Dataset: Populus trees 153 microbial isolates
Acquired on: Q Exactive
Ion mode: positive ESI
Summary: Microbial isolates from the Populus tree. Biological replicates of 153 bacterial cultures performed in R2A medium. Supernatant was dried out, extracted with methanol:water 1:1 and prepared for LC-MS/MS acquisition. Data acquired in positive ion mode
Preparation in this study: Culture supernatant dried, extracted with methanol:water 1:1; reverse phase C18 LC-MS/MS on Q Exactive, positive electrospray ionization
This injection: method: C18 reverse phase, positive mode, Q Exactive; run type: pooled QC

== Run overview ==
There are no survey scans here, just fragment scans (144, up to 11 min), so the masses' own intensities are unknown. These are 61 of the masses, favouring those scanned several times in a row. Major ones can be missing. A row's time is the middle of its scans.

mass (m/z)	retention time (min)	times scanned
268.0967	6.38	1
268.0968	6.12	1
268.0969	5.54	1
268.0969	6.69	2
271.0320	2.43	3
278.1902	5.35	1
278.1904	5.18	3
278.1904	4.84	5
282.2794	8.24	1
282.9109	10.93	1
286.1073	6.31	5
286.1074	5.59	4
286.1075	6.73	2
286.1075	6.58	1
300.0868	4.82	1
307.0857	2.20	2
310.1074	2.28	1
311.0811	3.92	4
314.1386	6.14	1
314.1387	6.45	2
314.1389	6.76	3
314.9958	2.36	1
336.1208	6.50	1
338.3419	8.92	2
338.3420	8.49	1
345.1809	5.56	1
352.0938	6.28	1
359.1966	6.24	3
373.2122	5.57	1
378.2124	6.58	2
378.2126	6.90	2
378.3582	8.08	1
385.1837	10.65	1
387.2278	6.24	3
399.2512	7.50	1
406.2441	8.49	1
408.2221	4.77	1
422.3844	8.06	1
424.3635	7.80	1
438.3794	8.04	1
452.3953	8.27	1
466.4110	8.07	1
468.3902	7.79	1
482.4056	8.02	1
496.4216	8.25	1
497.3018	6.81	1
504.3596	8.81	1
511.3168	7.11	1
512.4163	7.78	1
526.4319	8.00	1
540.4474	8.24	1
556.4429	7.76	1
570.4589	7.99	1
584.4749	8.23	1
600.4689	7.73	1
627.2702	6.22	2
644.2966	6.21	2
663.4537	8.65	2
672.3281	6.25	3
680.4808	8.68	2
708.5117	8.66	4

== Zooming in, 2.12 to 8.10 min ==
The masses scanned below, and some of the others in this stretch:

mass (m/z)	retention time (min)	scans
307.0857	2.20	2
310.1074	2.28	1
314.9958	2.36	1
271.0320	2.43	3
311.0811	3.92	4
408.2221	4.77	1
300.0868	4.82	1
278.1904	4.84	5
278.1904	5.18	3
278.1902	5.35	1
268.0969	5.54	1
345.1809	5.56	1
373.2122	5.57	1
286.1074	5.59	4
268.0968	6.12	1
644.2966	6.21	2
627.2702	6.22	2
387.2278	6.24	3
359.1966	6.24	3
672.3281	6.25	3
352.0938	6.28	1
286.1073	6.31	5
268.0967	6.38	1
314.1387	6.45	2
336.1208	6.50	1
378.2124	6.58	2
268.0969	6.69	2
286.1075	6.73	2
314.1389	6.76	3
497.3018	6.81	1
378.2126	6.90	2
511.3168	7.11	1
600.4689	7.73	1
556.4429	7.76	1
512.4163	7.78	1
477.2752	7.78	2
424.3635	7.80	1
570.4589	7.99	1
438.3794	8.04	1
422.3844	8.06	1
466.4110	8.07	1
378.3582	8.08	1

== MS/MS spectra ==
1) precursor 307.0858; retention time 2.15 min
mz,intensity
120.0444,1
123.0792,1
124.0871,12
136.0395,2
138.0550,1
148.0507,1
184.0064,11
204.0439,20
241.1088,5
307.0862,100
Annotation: [M+H]+ of C13H14N4O3S, probably Cc1cc(C)nc(NS(=O)(=O)c2ccc(NC=O)cc2)n1.
Fragment ions: 124.0871 C6H10N3+; 136.0395 C7H6NO2+; 184.0064 C7H6NO3S+; 204.0439 C6H10N3O3S+; 241.1088 C13H13N4O+; 307.0862 C13H15N4O3S+ precursor
Candidates for C13H14N4O3S [M+H]+, with the chance of each: 72% Cc1cc(C)nc(NS(=O)(=O)c2ccc(NC=O)cc2)n1; 28% something else

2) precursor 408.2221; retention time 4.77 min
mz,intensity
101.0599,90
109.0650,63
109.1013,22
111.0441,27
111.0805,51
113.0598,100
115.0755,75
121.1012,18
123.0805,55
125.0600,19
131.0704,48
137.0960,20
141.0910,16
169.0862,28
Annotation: Likely formula C18H30O9 ([M+NH4]+, ion C18H34NO9+).
Fragment ions: 101.0599 C5H9O2+; 109.0650 C7H9O+; 109.1013 C8H13+; 111.0441 C6H7O2+; 111.0805 C7H11O+; 113.0598 C6H9O2+; 115.0755 C6H11O2+; 121.1012 C9H13+; 125.0600 C7H9O2+; 131.0704 C6H11O3+; 137.0960 C9H13O+; 141.0910 C8H13O2+; 169.0862 C9H13O3+

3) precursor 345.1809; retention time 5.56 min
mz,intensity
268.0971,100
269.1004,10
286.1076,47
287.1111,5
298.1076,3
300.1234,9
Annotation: Ion formula probably C19H25N2O4+.
Fragment ions: 268.0971 C16H14NO3+; 286.1076 C16H16NO4+; 300.1234 C17H18NO4+
Candidates for C19H21NO4 [M+NH4]+, with the chance of each: 12% CCCOC(=O)c1cccc(N2C(=O)C3C4CCC(C4)C3C2=O)c1; 8% CC(C)OC(=O)c1cccc(N2C(=O)C3C4CCC(C4)C3C2=O)c1; 4% CC(C)OC(=O)c1cc2cc3c4c(c2oc1=O)CCCN4CCC3; 76% something else

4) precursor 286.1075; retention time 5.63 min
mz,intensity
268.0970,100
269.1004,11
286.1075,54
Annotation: [M+H]+ of C16H15NO4, probably Coumarin 343, O=C(O)c1cc2cc3c4c(c2oc1=O)CCCN4CCC3. Class: Coumarins and derivatives.
Fragment ions: 268.0970 C16H14NO3+; 286.1075 C16H16NO4+ precursor
Candidates for C16H15NO4 [M+H]+, with the chance of each: 81% Coumarin 343, O=C(O)c1cc2cc3c4c(c2oc1=O)CCCN4CCC3; 19% something else

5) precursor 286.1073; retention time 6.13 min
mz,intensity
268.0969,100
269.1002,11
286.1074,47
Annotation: [M+H]+ of C16H15NO4, probably Coumarin 343, O=C(O)c1cc2cc3c4c(c2oc1=O)CCCN4CCC3. Class: Coumarins and derivatives.
Fragment ions: 268.0969 C16H14NO3+; 286.1074 C16H16NO4+ precursor
Candidates for C16H15NO4 [M+H]+, with the chance of each: 81% Coumarin 343, O=C(O)c1cc2cc3c4c(c2oc1=O)CCCN4CCC3; 19% something else

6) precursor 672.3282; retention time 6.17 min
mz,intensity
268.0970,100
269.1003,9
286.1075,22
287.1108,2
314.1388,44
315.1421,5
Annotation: Ranked ion formulas (unconfirmed): C38H46N3O8+ 0.09. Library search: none.

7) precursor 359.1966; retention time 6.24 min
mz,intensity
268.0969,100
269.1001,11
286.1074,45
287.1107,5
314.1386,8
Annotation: Ion formula probably C20H27N2O4+. Some main peaks are unassigned, so the spectrum may be mixed.

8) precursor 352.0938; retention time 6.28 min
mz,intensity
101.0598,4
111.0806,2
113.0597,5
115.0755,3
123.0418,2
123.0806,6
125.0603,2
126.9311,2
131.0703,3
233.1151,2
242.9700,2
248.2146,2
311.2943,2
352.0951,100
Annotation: By mass alone: 131.0703 C6H11O3+, 125.0603 C7H9O2+, 115.0755 C6H11O2+, 113.0597 C6H9O2+, 111.0806 C7H11O+, 101.0598 C5H9O2+. Ranked ion formulas (unconfirmed): C13H19N3NaO5S+ 0.12. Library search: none.

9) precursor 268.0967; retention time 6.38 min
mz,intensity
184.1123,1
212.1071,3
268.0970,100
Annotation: Ion formula C16H14NO3+; adduct and structure open. Class: Coumarins and derivatives.
Fragment ions: 184.1123 C13H14N+; 212.1071 C14H14NO+; 268.0970 C16H14NO3+ precursor

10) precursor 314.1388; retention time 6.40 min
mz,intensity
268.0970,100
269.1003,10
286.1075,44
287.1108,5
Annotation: [M+H]+ of C18H19NO4: Coumarin 314, CCOC(=O)c1cc2cc3c4c(c2oc1=O)CCCN4CCC3.
Fragment ions: 268.0970 C16H14NO3+; 286.1075 C16H16NO4+
Candidates for C18H19NO4 [M+H]+, with the chance of each: 94% Coumarin 314, CCOC(=O)c1cc2cc3c4c(c2oc1=O)CCCN4CCC3; 6% something else

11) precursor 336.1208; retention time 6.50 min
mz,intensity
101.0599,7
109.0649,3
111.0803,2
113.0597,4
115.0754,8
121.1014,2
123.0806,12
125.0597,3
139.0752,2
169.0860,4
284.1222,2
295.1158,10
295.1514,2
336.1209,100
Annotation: Appears at about the same time as scan 10, and together they fit one molecule, C18H19NO4, as [M+H]+ there and [M+Na]+ here. [M+Na]+ of C18H19NO4, probably Coumarin 314, CCOC(=O)c1cc2cc3c4c(c2oc1=O)CCCN4CCC3. Class: Coumarins and derivatives. Another ion of the same compound would help confirm this.
Fragment ions: 101.0599 C5H9O2+; 109.0649 C7H9O+; 111.0803 C7H11O+; 113.0597 C6H9O2+; 115.0754 C6H11O2+; 121.1014 C9H13+; 125.0597 C7H9O2+; 139.0752 C8H11O2+; 169.0860 C9H13O3+; 336.1209 C18H19NNaO4+ precursor

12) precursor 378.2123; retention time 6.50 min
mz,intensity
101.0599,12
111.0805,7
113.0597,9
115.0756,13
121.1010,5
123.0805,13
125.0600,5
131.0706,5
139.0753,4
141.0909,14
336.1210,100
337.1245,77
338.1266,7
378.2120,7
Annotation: By mass alone: 141.0909 C8H13O2+, 131.0706 C6H11O3+, 125.0600 C7H9O2+, 115.0756 C6H11O2+, 113.0597 C6H9O2+, 111.0805 C7H11O+, 101.0599 C5H9O2+. No formula scored well. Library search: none.

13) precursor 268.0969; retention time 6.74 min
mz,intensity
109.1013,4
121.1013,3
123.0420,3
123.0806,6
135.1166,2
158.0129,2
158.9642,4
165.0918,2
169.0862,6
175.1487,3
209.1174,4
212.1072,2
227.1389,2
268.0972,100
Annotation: Ion formula probably C16H14NO3+. This scan alone may not settle the call.

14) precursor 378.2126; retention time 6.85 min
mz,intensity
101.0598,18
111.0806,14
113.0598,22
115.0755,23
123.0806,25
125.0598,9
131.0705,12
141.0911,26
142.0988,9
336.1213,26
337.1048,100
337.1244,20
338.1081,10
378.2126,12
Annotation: Ion formula probably C17H32NO8+. Another ion of the same compound would help confirm this. Some main peaks are unassigned, so the spectrum may be mixed.

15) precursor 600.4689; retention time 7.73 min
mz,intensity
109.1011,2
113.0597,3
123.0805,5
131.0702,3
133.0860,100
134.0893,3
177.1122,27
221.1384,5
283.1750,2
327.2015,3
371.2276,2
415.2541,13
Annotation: Likely Polidocanol, CCCCCCCCCCCCOCCOCCOCCOCCOCCOCCOCCOCCOCCO or a close isomer (C30H62O10, [M+NH4]+). Class: Organooxygen compounds.
Fragment ions: 133.0860 C6H13O3+; 177.1122 C8H17O4+; 221.1384 C10H21O5+; 415.2541 C18H39O10+

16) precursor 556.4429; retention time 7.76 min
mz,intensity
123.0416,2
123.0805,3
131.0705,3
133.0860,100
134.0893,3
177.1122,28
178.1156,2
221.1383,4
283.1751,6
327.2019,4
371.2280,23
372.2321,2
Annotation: Tentatively Octaethylene glycol monododecyl ether, CCCCCCCCCCCCOCCOCCOCCOCCOCCOCCOCCOCCO or a related isomer (C28H58O9, [M+NH4]+). Class: Organooxygen compounds.
Fragment ions: 133.0860 C6H13O3+; 177.1122 C8H17O4+; 283.1751 C12H27O7+; 327.2019 C14H31O8+; 371.2280 C16H35O9+

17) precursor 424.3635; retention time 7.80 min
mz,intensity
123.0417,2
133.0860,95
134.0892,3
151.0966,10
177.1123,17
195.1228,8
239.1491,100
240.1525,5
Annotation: Likely Laureth-5, CCCCCCCCCCCCOCCOCCOCCOCCOCCO or a close isomer (C22H46O6, [M+NH4]+). Class: Organooxygen compounds.
Fragment ions: 151.0966 C6H15O4+; 195.1228 C8H19O5+; 239.1491 C10H23O6+
Candidates for C22H46O6 [M+NH4]+, with the chance of each: 44% Laureth-5, CCCCCCCCCCCCOCCOCCOCCOCCOCCO; 17% CCCCCCCCCCC(C)OCCOCCOCCOCCOCCO; 4% CCCCCCCCCC(CC)OCCOCCOCCOCCOCCO; 3% CCCCCCCC(CCCC)OCCOCCOCCOCCOCCO; 32% something else

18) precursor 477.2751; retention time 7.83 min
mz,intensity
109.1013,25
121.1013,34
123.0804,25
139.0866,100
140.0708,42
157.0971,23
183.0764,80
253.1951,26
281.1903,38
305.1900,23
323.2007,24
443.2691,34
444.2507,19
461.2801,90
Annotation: Ion formula probably C29H37N2O4+.
Fragment ions: 109.1013 C8H13+; 121.1013 C9H13+; 139.0866 C7H11N2O+; 140.0708 C7H10NO2+; 157.0971 C7H13N2O2+; 183.0764 C8H11N2O3+; 253.1951 C19H25+; 281.1903 C20H25O+; 305.1900 C22H25O+; 323.2007 C22H27O2+

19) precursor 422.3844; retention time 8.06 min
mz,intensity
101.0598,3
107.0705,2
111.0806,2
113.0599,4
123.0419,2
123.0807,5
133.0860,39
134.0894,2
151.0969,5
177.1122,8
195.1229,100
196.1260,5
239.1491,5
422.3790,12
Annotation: Likely formula C23H48O5 ([M+NH4]+, ion C23H52NO5+). Class: Organooxygen compounds.
Fragment ions: 151.0969 C6H15O4+; 195.1229 C8H19O5+
Candidates for C23H48O5 [M+NH4]+, with the chance of each: 48% 2-[2-[2-(2-pentadecoxyethoxy)ethoxy]ethoxy]ethanol, CCCCCCCCCCCCCCCOCCOCCOCCOCCO; 52% something else

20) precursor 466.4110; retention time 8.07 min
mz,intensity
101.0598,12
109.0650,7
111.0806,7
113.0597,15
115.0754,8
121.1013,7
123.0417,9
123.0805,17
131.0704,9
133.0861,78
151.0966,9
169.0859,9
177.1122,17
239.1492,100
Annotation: Ion formula probably C25H56NO6+.
Fragment ions: 101.0598 C5H9O2+; 109.0650 C7H9O+; 111.0806 C7H11O+; 113.0597 C6H9O2+; 115.0754 C6H11O2+; 121.1013 C9H13+; 131.0704 C6H11O3+; 151.0966 C6H15O4+; 169.0859 C9H13O3+; 239.1492 C10H23O6+
Candidates for C25H52O6 [M+NH4]+, with the chance of each: 22% CCCCCCCCCCCCCCCOCCOCCOCCOCCOCCO; 3% CCCCCCCCCCCCCC(C)OCCOCCOCCOCCOCCO (in silico); 75% something else

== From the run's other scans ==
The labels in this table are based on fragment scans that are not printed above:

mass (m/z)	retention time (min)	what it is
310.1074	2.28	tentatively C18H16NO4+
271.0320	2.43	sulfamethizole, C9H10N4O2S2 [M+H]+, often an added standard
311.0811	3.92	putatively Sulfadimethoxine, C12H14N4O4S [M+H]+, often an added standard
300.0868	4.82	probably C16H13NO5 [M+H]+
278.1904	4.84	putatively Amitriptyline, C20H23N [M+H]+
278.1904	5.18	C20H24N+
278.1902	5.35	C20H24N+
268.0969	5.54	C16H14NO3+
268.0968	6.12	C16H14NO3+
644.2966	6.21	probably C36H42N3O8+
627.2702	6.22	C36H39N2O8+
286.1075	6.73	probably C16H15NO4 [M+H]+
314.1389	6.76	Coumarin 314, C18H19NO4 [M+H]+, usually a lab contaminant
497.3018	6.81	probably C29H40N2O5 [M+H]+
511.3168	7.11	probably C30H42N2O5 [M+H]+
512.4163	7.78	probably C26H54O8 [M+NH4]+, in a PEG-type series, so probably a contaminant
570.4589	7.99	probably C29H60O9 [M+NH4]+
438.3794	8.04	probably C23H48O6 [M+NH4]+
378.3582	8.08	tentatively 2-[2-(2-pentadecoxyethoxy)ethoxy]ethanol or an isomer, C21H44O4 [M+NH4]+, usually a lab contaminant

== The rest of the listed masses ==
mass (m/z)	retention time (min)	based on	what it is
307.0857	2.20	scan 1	likely Cc1cc(C)nc(NS(=O)(=O)c2ccc(NC=O)cc2)n1, C13H14N4O3S [M+H]+
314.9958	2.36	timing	probably [M+2Na-H]+ of the molecule that gives 271.0320 (sulfamethizole), often an added standard
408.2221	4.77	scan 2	probably C18H30O9 [M+NH4]+
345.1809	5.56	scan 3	tentatively C19H25N2O4+
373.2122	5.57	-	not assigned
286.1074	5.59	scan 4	likely Coumarin 343, C16H15NO4 [M+H]+, usually a lab contaminant
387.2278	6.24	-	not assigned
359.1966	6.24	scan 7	tentatively C20H27N2O4+ (the spectrum may be mixed)
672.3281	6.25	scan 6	not assigned
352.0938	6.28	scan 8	not assigned
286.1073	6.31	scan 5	likely Coumarin 343, C16H15NO4 [M+H]+, usually a lab contaminant
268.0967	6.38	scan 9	C16H14NO3+
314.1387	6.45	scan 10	Coumarin 314, C18H19NO4 [M+H]+, usually a lab contaminant
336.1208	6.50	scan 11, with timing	probably [M+Na]+ of the molecule that gives 314.1387 (Coumarin 314), usually a lab contaminant
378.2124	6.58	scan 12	not assigned
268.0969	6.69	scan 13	tentatively C16H14NO3+
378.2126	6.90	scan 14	tentatively C17H32NO8+ (the spectrum may be mixed)
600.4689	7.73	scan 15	likely Polidocanol or an isomer, C30H62O10 [M+NH4]+, usually a lab contaminant
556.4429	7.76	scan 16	tentatively Octaethylene glycol monododecyl ether or an isomer, C28H58O9 [M+NH4]+, usually a lab contaminant
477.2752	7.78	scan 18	tentatively C29H37N2O4+
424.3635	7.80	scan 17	likely Laureth-5 or an isomer, C22H46O6 [M+NH4]+, usually a lab contaminant
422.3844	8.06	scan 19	probably C23H48O5 [M+NH4]+
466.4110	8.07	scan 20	tentatively C25H56NO6+

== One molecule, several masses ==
- At 2.43 min, 2 masses probably come from one molecule, sulfamethizole (C9H10N4O2S2), often an added standard: 271.0320 [M+H]+ and 314.9958 [M+2Na-H]+.
- At 6.45 min, 2 masses probably come from one molecule, Coumarin 314 (C18H19NO4), usually a lab contaminant: 314.1387 [M+H]+ and 336.1208 [M+Na]+.